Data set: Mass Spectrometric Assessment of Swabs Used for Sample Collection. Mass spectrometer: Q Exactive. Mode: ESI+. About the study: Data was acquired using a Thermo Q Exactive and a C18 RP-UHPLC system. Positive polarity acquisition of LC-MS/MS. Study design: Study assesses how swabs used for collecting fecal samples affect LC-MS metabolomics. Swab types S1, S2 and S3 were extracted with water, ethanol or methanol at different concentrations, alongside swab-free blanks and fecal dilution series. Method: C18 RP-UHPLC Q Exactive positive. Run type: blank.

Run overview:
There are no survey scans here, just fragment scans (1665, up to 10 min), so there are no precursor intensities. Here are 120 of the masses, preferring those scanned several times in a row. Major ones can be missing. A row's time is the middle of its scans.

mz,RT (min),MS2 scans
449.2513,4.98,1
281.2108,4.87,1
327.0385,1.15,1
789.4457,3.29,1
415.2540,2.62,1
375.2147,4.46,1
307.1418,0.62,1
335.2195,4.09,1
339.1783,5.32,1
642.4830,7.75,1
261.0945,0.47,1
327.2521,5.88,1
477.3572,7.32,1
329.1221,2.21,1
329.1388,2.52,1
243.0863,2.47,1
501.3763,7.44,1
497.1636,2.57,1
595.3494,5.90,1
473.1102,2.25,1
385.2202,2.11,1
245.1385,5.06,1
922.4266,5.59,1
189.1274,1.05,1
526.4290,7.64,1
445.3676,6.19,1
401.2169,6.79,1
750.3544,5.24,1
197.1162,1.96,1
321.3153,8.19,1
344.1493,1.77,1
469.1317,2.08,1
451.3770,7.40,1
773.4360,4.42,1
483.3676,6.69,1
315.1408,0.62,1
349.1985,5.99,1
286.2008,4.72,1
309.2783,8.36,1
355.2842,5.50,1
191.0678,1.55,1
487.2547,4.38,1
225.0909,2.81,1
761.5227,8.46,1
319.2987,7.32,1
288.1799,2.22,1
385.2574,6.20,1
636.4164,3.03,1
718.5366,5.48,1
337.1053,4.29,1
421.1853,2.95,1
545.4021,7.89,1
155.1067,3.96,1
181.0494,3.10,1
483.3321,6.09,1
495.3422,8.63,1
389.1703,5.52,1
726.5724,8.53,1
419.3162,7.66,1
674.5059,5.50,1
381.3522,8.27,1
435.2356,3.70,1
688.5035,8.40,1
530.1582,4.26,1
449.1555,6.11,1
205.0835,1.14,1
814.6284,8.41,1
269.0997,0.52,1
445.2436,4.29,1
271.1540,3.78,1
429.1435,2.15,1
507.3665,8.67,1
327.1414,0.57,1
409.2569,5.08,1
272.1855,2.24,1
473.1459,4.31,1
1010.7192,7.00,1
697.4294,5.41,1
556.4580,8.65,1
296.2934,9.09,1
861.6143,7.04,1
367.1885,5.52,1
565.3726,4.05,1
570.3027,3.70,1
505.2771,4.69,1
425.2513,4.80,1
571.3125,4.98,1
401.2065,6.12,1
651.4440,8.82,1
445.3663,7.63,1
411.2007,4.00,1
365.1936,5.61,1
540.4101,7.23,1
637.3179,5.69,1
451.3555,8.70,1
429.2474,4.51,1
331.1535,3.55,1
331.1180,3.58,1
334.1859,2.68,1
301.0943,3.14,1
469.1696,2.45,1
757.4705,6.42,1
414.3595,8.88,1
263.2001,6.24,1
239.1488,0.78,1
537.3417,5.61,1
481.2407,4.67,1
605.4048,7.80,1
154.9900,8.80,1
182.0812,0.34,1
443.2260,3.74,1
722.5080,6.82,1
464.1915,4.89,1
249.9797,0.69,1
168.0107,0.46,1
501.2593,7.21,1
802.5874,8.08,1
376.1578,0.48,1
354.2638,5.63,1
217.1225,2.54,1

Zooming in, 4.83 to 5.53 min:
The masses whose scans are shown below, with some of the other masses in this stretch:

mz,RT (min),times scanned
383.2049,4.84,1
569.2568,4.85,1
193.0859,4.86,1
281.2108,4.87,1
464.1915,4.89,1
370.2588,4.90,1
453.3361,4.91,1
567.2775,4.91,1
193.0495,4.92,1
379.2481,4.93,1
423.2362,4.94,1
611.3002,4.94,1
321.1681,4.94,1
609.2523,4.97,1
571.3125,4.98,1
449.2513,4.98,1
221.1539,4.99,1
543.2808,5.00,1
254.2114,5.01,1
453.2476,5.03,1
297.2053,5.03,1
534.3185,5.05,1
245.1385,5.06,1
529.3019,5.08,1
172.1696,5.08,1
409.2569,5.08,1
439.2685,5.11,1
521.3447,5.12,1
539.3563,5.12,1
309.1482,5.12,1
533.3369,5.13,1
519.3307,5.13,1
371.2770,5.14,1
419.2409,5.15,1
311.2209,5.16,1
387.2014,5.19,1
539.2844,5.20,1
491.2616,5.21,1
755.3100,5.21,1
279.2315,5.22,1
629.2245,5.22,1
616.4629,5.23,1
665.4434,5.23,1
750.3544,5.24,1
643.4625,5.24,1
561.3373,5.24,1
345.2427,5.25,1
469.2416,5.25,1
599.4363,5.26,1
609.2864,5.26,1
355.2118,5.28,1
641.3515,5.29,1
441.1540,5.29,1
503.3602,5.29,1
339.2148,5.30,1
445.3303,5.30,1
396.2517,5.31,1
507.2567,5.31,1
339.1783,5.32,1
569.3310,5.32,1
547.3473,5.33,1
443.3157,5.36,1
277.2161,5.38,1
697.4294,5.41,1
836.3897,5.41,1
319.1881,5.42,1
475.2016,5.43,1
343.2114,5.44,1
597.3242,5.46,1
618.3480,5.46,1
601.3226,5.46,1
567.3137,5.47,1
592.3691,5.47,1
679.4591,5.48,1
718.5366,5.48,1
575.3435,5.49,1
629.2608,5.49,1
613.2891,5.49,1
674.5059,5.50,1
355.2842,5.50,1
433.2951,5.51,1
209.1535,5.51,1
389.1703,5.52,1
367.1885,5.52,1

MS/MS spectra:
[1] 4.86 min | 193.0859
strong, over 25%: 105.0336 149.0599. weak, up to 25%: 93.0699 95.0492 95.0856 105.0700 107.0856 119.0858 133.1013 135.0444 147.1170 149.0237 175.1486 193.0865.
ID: The ion is C11H13O3+. Confidence 0.99.
Fragment ions:
- 193.0865: precursor
- 149.0599: C9H9O2+ loss of C2H4O
- 149.0237: C8H5O3+ loss of C3H8
- 135.0444: C8H7O2+ loss of C3H6O
- 119.0858: C9H11+ loss of C2H2O3
- 107.0856: C8H11+ loss of C3H2O3
- 105.0700: C8H9+ loss of C3H4O3
- 105.0336: C7H5O+ loss of C4H8O2
- 95.0856: C7H11+ loss of C4H2O3
- 95.0492: C6H7O+ loss of C5H6O2
- 93.0699: C7H9+

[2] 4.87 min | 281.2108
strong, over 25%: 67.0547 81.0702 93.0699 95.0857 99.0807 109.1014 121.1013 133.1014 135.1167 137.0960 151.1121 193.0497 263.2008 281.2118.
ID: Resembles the [M+H-H2O]+ spectrum of FA 18:2;O (m/z 279.2319); the precursor differs by +O -CH2. That gives C17H29O3+. The formula is firmer than the structure.
Fragment ions:
- 281.2118: precursor
- 263.2008: C17H27O2+ loss of H2O
- 151.1121: C10H15O+
- 137.0960: C9H13O+
- 135.1167: C10H15+
- 133.1014: C10H13+
- 109.1014: C8H13+
- 99.0807: C6H11O+
- 95.0857: C7H11+
- 93.0699: C7H9+
- 81.0702: C6H9+
- 67.0547: C5H7+

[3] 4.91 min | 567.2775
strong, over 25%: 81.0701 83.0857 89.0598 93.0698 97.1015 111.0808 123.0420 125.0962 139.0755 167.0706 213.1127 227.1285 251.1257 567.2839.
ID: Small ions: 125.0962 C8H13O+, 111.0808 C7H11O+, 97.1015 C7H13+, 93.0698 C7H9+, 89.0598 C4H9O2+, 83.0857 C6H11+, 81.0701 C6H9+. Ranked ion formulas (unconfirmed): C27H44NaO11+, score 0.29. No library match.

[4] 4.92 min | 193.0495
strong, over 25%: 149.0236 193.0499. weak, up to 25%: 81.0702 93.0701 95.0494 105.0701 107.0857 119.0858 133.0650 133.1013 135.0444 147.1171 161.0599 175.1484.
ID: The ion is C10H9O4+. Confidence 1.00.
Fragment ions:
- 193.0499: precursor
- 149.0236: C8H5O3+ loss of C2H4O
- 135.0444: C8H7O2+ loss of C2H2O2
- 105.0701: C8H9+ loss of C2O4
- 95.0494: C6H7O+ loss of C4H2O3
- 93.0701: C7H9+ loss of C3O4
Possible structures for C10H8O4 [M+H]+ (probability):
- 3,4-dihydro-2,5-benzodioxocine-1,6-dione, O=C1OCCOC(=O)c2ccccc21, p=0.07
- 3,6-dioxabicyclo[6.2.2]dodeca-1(10),8,11-triene-2,7-dione, O=C1OCCOC(=O)c2ccc1cc2, p=0.03
- something else, p=0.90

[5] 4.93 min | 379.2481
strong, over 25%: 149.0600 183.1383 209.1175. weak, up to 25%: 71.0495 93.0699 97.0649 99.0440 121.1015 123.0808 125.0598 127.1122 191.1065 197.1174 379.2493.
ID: The ion is C22H35O5+. Confidence 1.00.
Fragment ions:
- 379.2493: precursor
- 209.1175: C12H17O3+
- 197.1174: C11H17O3+
- 191.1065: C12H15O2+
- 183.1383: C11H19O2+
- 149.0600: C9H9O2+
- 127.1122: C8H15O+
- 125.0598: C7H9O2+
- 123.0808: C8H11O+
- 99.0440: C5H7O2+
- 97.0649: C6H9O+
- 93.0699: C7H9+
- 71.0495: C4H7O+

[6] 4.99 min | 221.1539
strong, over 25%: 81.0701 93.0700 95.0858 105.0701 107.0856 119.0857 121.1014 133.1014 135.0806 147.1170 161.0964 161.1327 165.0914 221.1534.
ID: The ion is C14H21O2+. Confidence 1.00.
Fragment ions:
- 221.1534: precursor
- 165.0914: C10H13O2+ loss of C4H8
- 161.1327: C12H17+ loss of C2H4O2
- 161.0964: C11H13O+ loss of C3H8O
- 147.1170: C11H15+ loss of C3H6O2
- 135.0806: C9H11O+ loss of C5H10O
- 133.1014: C10H13+ loss of C4H8O2
- 119.0857: C9H11+
- 107.0856: C8H11+
- 105.0701: C8H9+
- 95.0858: C7H11+
- 93.0700: C7H9+
- 81.0701: C6H9+

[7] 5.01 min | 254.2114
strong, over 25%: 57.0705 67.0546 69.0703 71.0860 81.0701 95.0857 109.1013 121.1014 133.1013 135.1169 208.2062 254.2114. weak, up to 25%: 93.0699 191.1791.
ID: The ion is C15H28NO2+. Confidence 1.00.
Fragment ions:
- 254.2114: precursor
- 208.2062: C14H26N+ loss of CH2O2
- 191.1791: C14H23+ loss of CH5NO2
- 135.1169: C10H15+
- 133.1013: C10H13+
- 109.1013: C8H13+
- 95.0857: C7H11+
- 93.0699: C7H9+
- 81.0701: C6H9+
- 71.0860: C5H11+
- 69.0703: C5H9+
- 67.0546: C5H7+
- 57.0705: C4H9+

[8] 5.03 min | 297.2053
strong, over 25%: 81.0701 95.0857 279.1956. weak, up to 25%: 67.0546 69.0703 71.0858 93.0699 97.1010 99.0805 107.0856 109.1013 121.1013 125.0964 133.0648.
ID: Level 3: related to FA 18:3;O, with +O -CH2 (+1.9793 Da). Formula C17H28O4, [M+H]+. The formula is firmer than the structure.
Fragment ions:
- 279.1956: C17H27O3+ loss of H2O
- 133.0648: C9H9O+
- 125.0964: C8H13O+
- 109.1013: C8H13+
- 107.0856: C8H11+
- 99.0805: C6H11O+
- 97.1010: C7H13+
- 95.0857: C7H11+
- 93.0699: C7H9+
- 81.0701: C6H9+
- 71.0858: C5H11+
- 69.0703: C5H9+
- 67.0546: C5H7+

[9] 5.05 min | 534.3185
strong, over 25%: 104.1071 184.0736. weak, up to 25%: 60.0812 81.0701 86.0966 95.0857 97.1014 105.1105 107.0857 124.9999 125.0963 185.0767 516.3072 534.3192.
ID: Probably PC 18:2, C26H48NO8P, as [M+H]+. Confidence 0.88.
Fragment ions:
- 534.3192: precursor
- 184.0736: C5H15NO4P+
- 124.9999: C2H6O4P+
- 104.1071: C5H14NO+
- 86.0966: C5H12N+
- 60.0812: C3H10N+

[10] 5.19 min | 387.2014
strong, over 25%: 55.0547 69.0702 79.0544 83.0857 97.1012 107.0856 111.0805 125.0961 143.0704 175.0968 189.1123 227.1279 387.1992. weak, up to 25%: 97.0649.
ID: The ion is C19H31O8+. Confidence 0.96.
Fragment ions:
- 387.1992: precursor
- 227.1279: C12H19O4+
- 189.1123: C9H17O4+
- 175.0968: C8H15O4+
- 143.0704: C7H11O3+
- 125.0961: C8H13O+
- 111.0805: C7H11O+
- 107.0856: C8H11+
- 97.1012: C7H13+
- 97.0649: C6H9O+
- 83.0857: C6H11+
- 79.0544: C6H7+
- 69.0702: C5H9+
- 55.0547: C4H7+

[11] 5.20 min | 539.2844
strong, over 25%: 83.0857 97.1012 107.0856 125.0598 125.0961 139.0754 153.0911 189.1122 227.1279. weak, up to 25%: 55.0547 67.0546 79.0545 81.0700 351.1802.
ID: The ion is C28H43O10+. Confidence 0.93.
Fragment ions:
- 351.1802: C19H27O6+
- 227.1279: C12H19O4+
- 189.1122: C9H17O4+
- 153.0911: C9H13O2+
- 139.0754: C8H11O2+
- 125.0961: C8H13O+
- 125.0598: C7H9O2+
- 107.0856: C8H11+
- 97.1012: C7H13+
- 83.0857: C6H11+
- 81.0700: C6H9+
- 79.0545: C6H7+
- 67.0546: C5H7+
- 55.0547: C4H7+

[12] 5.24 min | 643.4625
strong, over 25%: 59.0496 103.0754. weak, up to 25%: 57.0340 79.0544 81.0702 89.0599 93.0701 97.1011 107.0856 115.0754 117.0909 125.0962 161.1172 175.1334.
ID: Ion C32H67O12+, likely [M+H]+ of C32H66O12; structure open. Confidence 0.75. Class: Glycerolipids.
Fragment ions:
- 175.1334: C9H19O3+
- 161.1172: C8H17O3+
- 125.0962: C8H13O+
- 117.0909: C6H13O2+
- 115.0754: C6H11O2+
- 107.0856: C8H11+
- 103.0754: C5H11O2+
- 93.0701: C7H9+
- 59.0496: C3H7O+
- 57.0340: C3H5O+
Possible structures for C32H66O12 [M+H]+ (probability):
- CCOCC(O)COC(C)COC(C)COC(C)COC(C)COC(C)COC(C)COC(C)COC(C)COC(C)CO, p=0.38
- something else, p=0.62

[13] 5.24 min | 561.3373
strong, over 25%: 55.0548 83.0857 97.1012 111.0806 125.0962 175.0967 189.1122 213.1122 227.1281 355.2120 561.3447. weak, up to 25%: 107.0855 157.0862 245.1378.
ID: Small ions: 157.0862 C8H13O3+, 125.0962 C8H13O+, 111.0806 C7H11O+, 107.0855 C8H11+, 97.1012 C7H13+, 83.0857 C6H11+, 55.0548 C4H7+. Ranked ion formulas (unconfirmed): C27H49N2O10+, score 0.49. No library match.

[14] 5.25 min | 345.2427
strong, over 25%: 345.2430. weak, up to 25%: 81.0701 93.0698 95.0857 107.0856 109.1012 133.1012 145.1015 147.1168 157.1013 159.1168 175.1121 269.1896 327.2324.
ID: The ion is C22H33O3+. Confidence 1.00. Class: Steroids and steroid derivatives.
Fragment ions:
- 345.2430: precursor
- 327.2324: C22H31O2+ loss of H2O
- 269.1896: C19H25O+ loss of C3H8O2
- 175.1121: C12H15O+
- 159.1168: C12H15+
- 157.1013: C12H13+
- 147.1168: C11H15+
- 145.1015: C11H13+
- 133.1012: C10H13+
- 109.1012: C8H13+
- 107.0856: C8H11+
- 95.0857: C7H11+
- 93.0698: C7H9+
- 81.0701: C6H9+
Possible structures for C22H32O3 [M+H]+ (probability):
- CC(C=O)C1CCC2C3C(=O)C=C4CC(O)CCC4(C)C3CCC12C (in silico), p=0.08
- CC(C=O)C1CCC2C3=CC=C4CC(O)(O)CCC4(C)C3CCC21C, p=0.03
- CC(C=O)C1CCC2C3=CC=C4CCCC(O)(O)C4(C)C3CCC21C, p=0.03
- something else, p=0.86

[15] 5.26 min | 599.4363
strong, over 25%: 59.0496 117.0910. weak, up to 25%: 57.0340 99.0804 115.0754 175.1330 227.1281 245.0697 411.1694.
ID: PPG (10), C30H62O11, [M+H]+, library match (level 2). SMILES CC(CO)OCC(C)OCC(C)OCC(C)OCC(C)OCC(C)OCC(C)OCC(C)OCC(C)OCC(C)O. Class: Organic oxygen compounds / Organooxygen compounds.
Fragment ions:
- 175.1330: C9H19O3+
- 117.0910: C6H13O2+
- 115.0754: C6H11O2+
- 99.0804: C6H11O+
- 59.0496: C3H7O+
- 57.0340: C3H5O+

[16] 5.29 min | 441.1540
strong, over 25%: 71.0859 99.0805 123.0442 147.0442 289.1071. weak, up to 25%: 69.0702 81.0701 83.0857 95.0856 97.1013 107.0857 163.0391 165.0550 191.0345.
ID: Ranked ion formulas (unconfirmed): C24H25O8+, score 0.89. Assuming C24H25O8+: fragments: 289.1071 C16H17O5+, 191.0345 C10H7O4+, 165.0550 C9H9O3+, 163.0391 C9H7O3+, 147.0442 C9H7O2+, 123.0442 C7H7O2+, 107.0857 C8H11+, 99.0805 C6H11O+, 97.1013 C7H13+, 95.0856 C7H11+, 83.0857 C6H11+, 81.0701 C6H9+, 71.0859 C5H11+, 69.0702 C5H9+. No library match.

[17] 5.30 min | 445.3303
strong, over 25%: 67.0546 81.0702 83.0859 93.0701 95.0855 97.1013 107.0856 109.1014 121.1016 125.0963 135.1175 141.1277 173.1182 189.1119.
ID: The ion is C28H45O4+. Confidence 0.99.
Fragment ions:
- 189.1119: C9H17O4+
- 173.1182: C9H17O3+
- 141.1277: C9H17O+
- 135.1175: C10H15+
- 125.0963: C8H13O+
- 109.1014: C8H13+
- 107.0856: C8H11+
- 97.1013: C7H13+
- 95.0855: C7H11+
- 93.0701: C7H9+
- 83.0859: C6H11+
- 81.0702: C6H9+
- 67.0546: C5H7+

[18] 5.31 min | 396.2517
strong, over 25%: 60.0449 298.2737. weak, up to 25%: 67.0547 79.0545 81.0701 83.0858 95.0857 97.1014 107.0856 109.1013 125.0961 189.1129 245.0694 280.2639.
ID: Small ions: 125.0961 C8H13O+, 109.1013 C8H13+, 107.0856 C8H11+, 97.1014 C7H13+, 95.0857 C7H11+, 83.0858 C6H11+, 81.0701 C6H9+, 79.0545 C6H7+, 67.0547 C5H7+, 60.0449 C2H6NO+. Ranked ion formulas (unconfirmed): C18H39NO6P+, score 0.11. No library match. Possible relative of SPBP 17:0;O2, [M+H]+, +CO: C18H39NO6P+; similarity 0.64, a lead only.

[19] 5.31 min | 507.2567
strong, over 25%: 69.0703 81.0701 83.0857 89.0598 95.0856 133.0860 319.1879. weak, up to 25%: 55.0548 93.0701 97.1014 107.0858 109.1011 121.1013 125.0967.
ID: Small ions: 133.0860 C6H13O3+, 125.0967 C8H13O+, 109.1011 C8H13+, 107.0858 C8H11+, 97.1014 C7H13+, 95.0856 C7H11+, 93.0701 C7H9+, 89.0598 C4H9O2+, 83.0857 C6H11+, 81.0701 C6H9+, 69.0703 C5H9+, 55.0548 C4H7+. Ranked ion formulas (unconfirmed): C25H40NaO9+, score 0.27. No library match.

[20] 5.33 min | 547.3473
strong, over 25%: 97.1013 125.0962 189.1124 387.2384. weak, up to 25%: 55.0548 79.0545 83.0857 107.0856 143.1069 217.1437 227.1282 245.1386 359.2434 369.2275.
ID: Ion C28H51O10+, likely [M+H]+ of C28H50O10; structure open. Confidence 0.84.
Fragment ions:
- 387.2384: C20H35O7+
- 369.2275: C20H33O6+
- 359.2434: C19H35O6+
- 245.1386: C12H21O5+
- 227.1282: C12H19O4+
- 217.1437: C11H21O4+
- 189.1124: C9H17O4+
- 143.1069: C8H15O2+
- 125.0962: C8H13O+
- 107.0856: C8H11+
- 97.1013: C7H13+
- 83.0857: C6H11+
- 79.0545: C6H7+
- 55.0548: C4H7+

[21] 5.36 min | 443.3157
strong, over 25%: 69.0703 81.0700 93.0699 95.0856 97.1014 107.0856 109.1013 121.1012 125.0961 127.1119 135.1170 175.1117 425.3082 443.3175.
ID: The ion is C28H43O4+. Confidence 1.00.
Fragment ions:
- 443.3175: precursor
- 175.1117: C12H15O+
- 135.1170: C10H15+
- 127.1119: C8H15O+
- 125.0961: C8H13O+
- 109.1013: C8H13+
- 107.0856: C8H11+
- 97.1014: C7H13+
- 95.0856: C7H11+
- 93.0699: C7H9+
- 81.0700: C6H9+
- 69.0703: C5H9+

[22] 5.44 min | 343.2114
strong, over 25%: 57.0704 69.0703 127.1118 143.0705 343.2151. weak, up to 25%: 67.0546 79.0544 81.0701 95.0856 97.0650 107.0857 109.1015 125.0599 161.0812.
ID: The ion is C18H31O6+. Confidence 0.93.
Fragment ions:
- 343.2151: precursor
- 161.0812: C7H13O4+
- 143.0705: C7H11O3+
- 127.1118: C8H15O+
- 125.0599: C7H9O2+
- 109.1015: C8H13+
- 107.0857: C8H11+
- 97.0650: C6H9O+
- 95.0856: C7H11+
- 81.0701: C6H9+
- 79.0544: C6H7+
- 69.0703: C5H9+
- 67.0546: C5H7+
- 57.0704: C4H9+

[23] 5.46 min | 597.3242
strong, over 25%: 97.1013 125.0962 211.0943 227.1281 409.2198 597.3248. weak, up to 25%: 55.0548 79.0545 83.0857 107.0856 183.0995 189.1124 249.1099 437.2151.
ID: Best ion formula, uncertain: C29H50NaO11+.
Fragment ions:
- 597.3248: precursor
- 437.2151: C21H34NaO8+
- 409.2198: C20H34NaO7+
- 249.1099: C12H18NaO4+
- 227.1281: C12H19O4+
- 211.0943: C9H16NaO4+
- 189.1124: C9H17O4+
- 183.0995: C8H16NaO3+
- 125.0962: C8H13O+
- 107.0856: C8H11+
- 97.1013: C7H13+
- 83.0857: C6H11+
- 79.0545: C6H7+
- 55.0548: C4H7+

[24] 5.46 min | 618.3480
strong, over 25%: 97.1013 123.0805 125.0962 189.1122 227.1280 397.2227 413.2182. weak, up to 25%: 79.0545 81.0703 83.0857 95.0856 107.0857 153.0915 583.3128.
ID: Best ion formula, uncertain: C30H52NO12+. Another ion of the same compound would help confirm this. Confidence 0.68.
Fragment ions:
- 583.3128: C30H47O11+ loss of H2O + NH3
- 413.2182: C21H33O8+
- 397.2227: C21H33O7+
- 227.1280: C12H19O4+
- 189.1122: C9H17O4+
- 153.0915: C9H13O2+
- 125.0962: C8H13O+
- 123.0805: C8H11O+
- 107.0857: C8H11+
- 97.1013: C7H13+
- 95.0856: C7H11+
- 83.0857: C6H11+
- 81.0703: C6H9+
- 79.0545: C6H7+

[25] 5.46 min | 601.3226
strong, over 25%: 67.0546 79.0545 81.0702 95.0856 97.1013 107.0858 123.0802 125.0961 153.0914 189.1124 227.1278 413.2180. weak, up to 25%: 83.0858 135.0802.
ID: Ion C30H49O12+, likely [M+H]+ of C30H48O12; structure open. A better scan would help confirm this. Confidence 0.82.
Fragment ions:
- 413.2180: C21H33O8+
- 227.1278: C12H19O4+
- 189.1124: C9H17O4+
- 153.0914: C9H13O2+
- 135.0802: C9H11O+
- 125.0961: C8H13O+
- 123.0802: C8H11O+
- 107.0858: C8H11+
- 97.1013: C7H13+
- 95.0856: C7H11+
- 83.0858: C6H11+
- 81.0702: C6H9+
- 79.0545: C6H7+
- 67.0546: C5H7+

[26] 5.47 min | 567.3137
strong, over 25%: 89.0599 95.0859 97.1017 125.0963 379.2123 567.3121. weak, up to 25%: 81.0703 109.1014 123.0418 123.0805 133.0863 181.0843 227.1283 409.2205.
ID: Small ions: 133.0863 C6H13O3+, 125.0963 C8H13O+, 123.0805 C8H11O+, 109.1014 C8H13+, 97.1017 C7H13+, 95.0859 C7H11+, 89.0599 C4H9O2+, 81.0703 C6H9+. Ranked ion formulas (unconfirmed): C28H48NaO10+, score 0.28. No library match.

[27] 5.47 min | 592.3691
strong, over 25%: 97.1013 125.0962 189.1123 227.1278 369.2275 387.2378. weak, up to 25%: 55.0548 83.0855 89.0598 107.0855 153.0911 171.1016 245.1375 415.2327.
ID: Ion C29H54NO11+, likely [M+NH4]+ of C29H50O11; structure open. Confidence 0.99.
Fragment ions:
- 415.2327: C21H35O8+
- 387.2378: C20H35O7+
- 369.2275: C20H33O6+
- 245.1375: C12H21O5+
- 227.1278: C12H19O4+
- 189.1123: C9H17O4+
- 171.1016: C9H15O3+
- 153.0911: C9H13O2+
- 125.0962: C8H13O+
- 107.0855: C8H11+
- 97.1013: C7H13+
- 89.0598: C4H9O2+
- 83.0855: C6H11+
- 55.0548: C4H7+

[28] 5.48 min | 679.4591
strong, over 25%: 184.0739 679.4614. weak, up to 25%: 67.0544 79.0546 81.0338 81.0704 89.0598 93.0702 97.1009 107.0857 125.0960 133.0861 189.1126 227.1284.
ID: Small ions: 133.0861 C6H13O3+, 125.0960 C8H13O+, 107.0857 C8H11+, 97.1009 C7H13+, 93.0702 C7H9+, 89.0598 C4H9O2+, 81.0704 C6H9+, 81.0338 C5H5O+, 79.0546 C6H7+, 67.0544 C5H7+. Formula: undetermined. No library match.

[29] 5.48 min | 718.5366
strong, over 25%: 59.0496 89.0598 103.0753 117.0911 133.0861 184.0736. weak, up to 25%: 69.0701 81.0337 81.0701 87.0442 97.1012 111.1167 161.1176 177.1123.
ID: Ranked ion formulas (unconfirmed): C39H77NO8P+, score 0.82. Top candidate: [M+H]+ of C39H76NO8P. Assuming C39H77NO8P+: peaks explained: 184.0736 C5H15NO4P+, 161.1176 C8H17O3+, 117.0911 C6H13O2+, 111.1167 C8H15+, 103.0753 C5H11O2+, 97.1012 C7H13+, 87.0442 C4H7O2+, 81.0701 C6H9+, 81.0337 C5H5O+, 69.0701 C5H9+, 59.0496 C3H7O+. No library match.

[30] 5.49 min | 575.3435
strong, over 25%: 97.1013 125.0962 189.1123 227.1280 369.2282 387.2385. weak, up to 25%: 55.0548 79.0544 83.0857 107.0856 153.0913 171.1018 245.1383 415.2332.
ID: Elutes with scan 27, and together they fit one molecule, C29H50O11, as [M+NH4]+ there and [M+H]+ here. So this ion is probably C29H51O11+.
Fragment ions:
- 415.2332: C21H35O8+
- 387.2385: C20H35O7+
- 369.2282: C20H33O6+
- 245.1383: C12H21O5+
- 227.1280: C12H19O4+
- 189.1123: C9H17O4+
- 171.1018: C9H15O3+
- 153.0913: C9H13O2+
- 125.0962: C8H13O+
- 107.0856: C8H11+
- 97.1013: C7H13+
- 83.0857: C6H11+
- 79.0544: C6H7+
- 55.0548: C4H7+

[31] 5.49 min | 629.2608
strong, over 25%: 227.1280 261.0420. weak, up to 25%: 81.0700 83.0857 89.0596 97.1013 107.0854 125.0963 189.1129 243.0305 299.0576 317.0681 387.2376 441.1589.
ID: Small ions: 125.0963 C8H13O+, 107.0854 C8H11+, 97.1013 C7H13+, 89.0596 C4H9O2+, 83.0857 C6H11+, 81.0700 C6H9+. Formula: undetermined. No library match.

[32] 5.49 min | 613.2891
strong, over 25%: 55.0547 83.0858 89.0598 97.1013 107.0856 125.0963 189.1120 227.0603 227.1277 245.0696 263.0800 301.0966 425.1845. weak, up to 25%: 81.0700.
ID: Small ions: 125.0963 C8H13O+, 107.0856 C8H11+, 97.1013 C7H13+, 89.0598 C4H9O2+, 83.0858 C6H11+, 81.0700 C6H9+, 55.0547 C4H7+. Formula: undetermined. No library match.

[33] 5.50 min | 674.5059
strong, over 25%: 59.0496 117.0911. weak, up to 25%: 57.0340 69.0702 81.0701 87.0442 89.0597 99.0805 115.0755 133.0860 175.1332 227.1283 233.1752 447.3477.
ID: PPG (11), CC(O)COC(C)COC(C)COC(C)COC(C)COC(C)COC(C)COC(C)COC(C)COC(C)COC(C)CO; C33H68O12, [M+NH4]+. No standard was run. Confidence 0.92. Class: Organooxygen compounds.
Fragment ions:
- 227.1283: C12H19O4+
- 175.1332: C9H19O3+
- 133.0860: C6H13O3+
- 117.0911: C6H13O2+
- 115.0755: C6H11O2+
- 89.0597: C4H9O2+ (*COC(C)CO)
- 59.0496: C3H7O+
- 57.0340: C3H5O+
Possible structures for C33H68O12 [M+NH4]+ (probability):
- PPG (11), CC(O)COC(C)COC(C)COC(C)COC(C)COC(C)COC(C)COC(C)COC(C)COC(C)COC(C)CO, p=0.92
- something else, p=0.08

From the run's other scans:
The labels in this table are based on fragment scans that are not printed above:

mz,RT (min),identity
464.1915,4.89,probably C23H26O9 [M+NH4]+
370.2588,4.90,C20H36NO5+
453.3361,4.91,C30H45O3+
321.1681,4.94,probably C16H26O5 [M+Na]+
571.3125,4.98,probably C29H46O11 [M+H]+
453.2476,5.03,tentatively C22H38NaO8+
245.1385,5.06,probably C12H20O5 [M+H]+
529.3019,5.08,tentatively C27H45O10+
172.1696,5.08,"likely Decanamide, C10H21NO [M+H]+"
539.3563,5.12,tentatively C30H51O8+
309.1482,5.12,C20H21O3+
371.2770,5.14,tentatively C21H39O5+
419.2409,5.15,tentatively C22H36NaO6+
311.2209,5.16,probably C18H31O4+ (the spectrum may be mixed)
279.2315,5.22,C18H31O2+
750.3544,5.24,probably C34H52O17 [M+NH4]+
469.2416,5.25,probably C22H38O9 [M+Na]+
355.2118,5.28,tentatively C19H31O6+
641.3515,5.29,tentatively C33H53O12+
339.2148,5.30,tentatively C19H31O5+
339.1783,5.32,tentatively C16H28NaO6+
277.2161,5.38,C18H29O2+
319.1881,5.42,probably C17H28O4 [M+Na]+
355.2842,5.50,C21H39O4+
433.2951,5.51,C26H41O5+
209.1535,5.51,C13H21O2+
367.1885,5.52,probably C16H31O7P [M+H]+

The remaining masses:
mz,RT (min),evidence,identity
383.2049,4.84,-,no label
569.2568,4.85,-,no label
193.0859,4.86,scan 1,C11H13O3+
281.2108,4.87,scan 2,C17H29O3+
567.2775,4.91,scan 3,no label
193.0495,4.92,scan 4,C10H9O4+
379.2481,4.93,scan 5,C22H35O5+
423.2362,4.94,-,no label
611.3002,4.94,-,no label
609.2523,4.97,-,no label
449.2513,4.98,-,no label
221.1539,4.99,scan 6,C14H21O2+
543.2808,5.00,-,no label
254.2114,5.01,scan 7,C15H28NO2+
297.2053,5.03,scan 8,probably C17H28O4 [M+H]+
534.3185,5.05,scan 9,"likely PC 18:2, C26H48NO8P [M+H]+"
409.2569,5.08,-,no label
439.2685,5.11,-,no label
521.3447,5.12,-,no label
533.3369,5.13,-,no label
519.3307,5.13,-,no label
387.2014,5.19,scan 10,C19H31O8+
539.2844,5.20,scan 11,C28H43O10+
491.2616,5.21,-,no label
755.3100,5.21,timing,probably [M+Na]+ of the molecule that gives 750.3544 (C34H52O17)
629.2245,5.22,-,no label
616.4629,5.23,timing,"probably [M+NH4]+ of the molecule that gives 599.4363 (putatively PPG (10)), usually a lab contaminant"
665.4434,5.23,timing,probably [M+Na]+ of the molecule that gives 643.4625 (C32H66O12)
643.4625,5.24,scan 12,probably C32H66O12 [M+H]+
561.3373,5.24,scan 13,no label
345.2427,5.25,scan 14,C22H33O3+
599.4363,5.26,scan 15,"putatively PPG (10), C30H62O11 [M+H]+, usually a lab contaminant"
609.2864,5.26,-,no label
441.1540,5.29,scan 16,no label
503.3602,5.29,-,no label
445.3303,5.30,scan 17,C28H45O4+
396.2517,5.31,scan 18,no label
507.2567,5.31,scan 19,no label
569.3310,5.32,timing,probably [M+Na]+ of the molecule that gives 547.3473 (C28H50O10)
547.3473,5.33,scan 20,probably C28H50O10 [M+H]+
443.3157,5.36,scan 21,C28H43O4+
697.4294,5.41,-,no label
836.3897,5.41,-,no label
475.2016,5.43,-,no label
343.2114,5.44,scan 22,C18H31O6+
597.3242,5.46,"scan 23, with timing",probably [M+Na]+ of the molecule that gives 592.3691 (C29H50O11)
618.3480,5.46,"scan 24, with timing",probably [M+NH4]+ of the molecule that gives 601.3226 (C30H48O12)
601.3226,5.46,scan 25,probably C30H48O12 [M+H]+
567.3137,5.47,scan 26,no label
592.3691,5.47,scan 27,probably C29H50O11 [M+NH4]+
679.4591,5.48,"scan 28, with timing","probably [M+Na]+ of the molecule that gives 674.5059 (PPG (11)), usually a lab contaminant"
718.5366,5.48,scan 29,no label
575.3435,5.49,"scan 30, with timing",probably [M+H]+ of the molecule that gives 592.3691 (C29H50O11)
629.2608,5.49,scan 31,no label
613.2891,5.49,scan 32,no label
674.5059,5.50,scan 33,"PPG (11), C33H68O12 [M+NH4]+, usually a lab contaminant"
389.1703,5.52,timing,probably [M+Na]+ of the molecule that gives 367.1885 (C16H31O7P)

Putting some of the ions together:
- At 5.24 min, 2 masses probably come from one molecule, C34H52O17: 750.3544 [M+NH4]+ and 755.3100 [M+Na]+.
- At 5.24 min, 2 masses probably come from one molecule, C32H66O12: 643.4625 [M+H]+ and 665.4434 [M+Na]+.
- At 5.26 min, 2 masses probably come from one molecule, putatively PPG (10) (C30H62O11), usually a lab contaminant: 599.4363 [M+H]+ and 616.4629 [M+NH4]+.
- At 5.33 min, 2 masses probably come from one molecule, C28H50O10: 547.3473 [M+H]+ and 569.3310 [M+Na]+.
- At 5.46 min, 2 masses probably come from one molecule, C30H48O12: 601.3226 [M+H]+ and 618.3480 [M+NH4]+.
- At 5.47 min, 3 masses probably come from one molecule, C29H50O11: 592.3691 [M+NH4]+, 575.3435 [M+H]+ and 597.3242 [M+Na]+.
- At 5.50 min, 2 masses probably come from one molecule, PPG (11) (C33H68O12), usually a lab contaminant: 674.5059 [M+NH4]+ and 679.4591 [M+Na]+.
- At 5.52 min, 2 masses probably come from one molecule, C16H31O7P: 367.1885 [M+H]+ and 389.1703 [M+Na]+.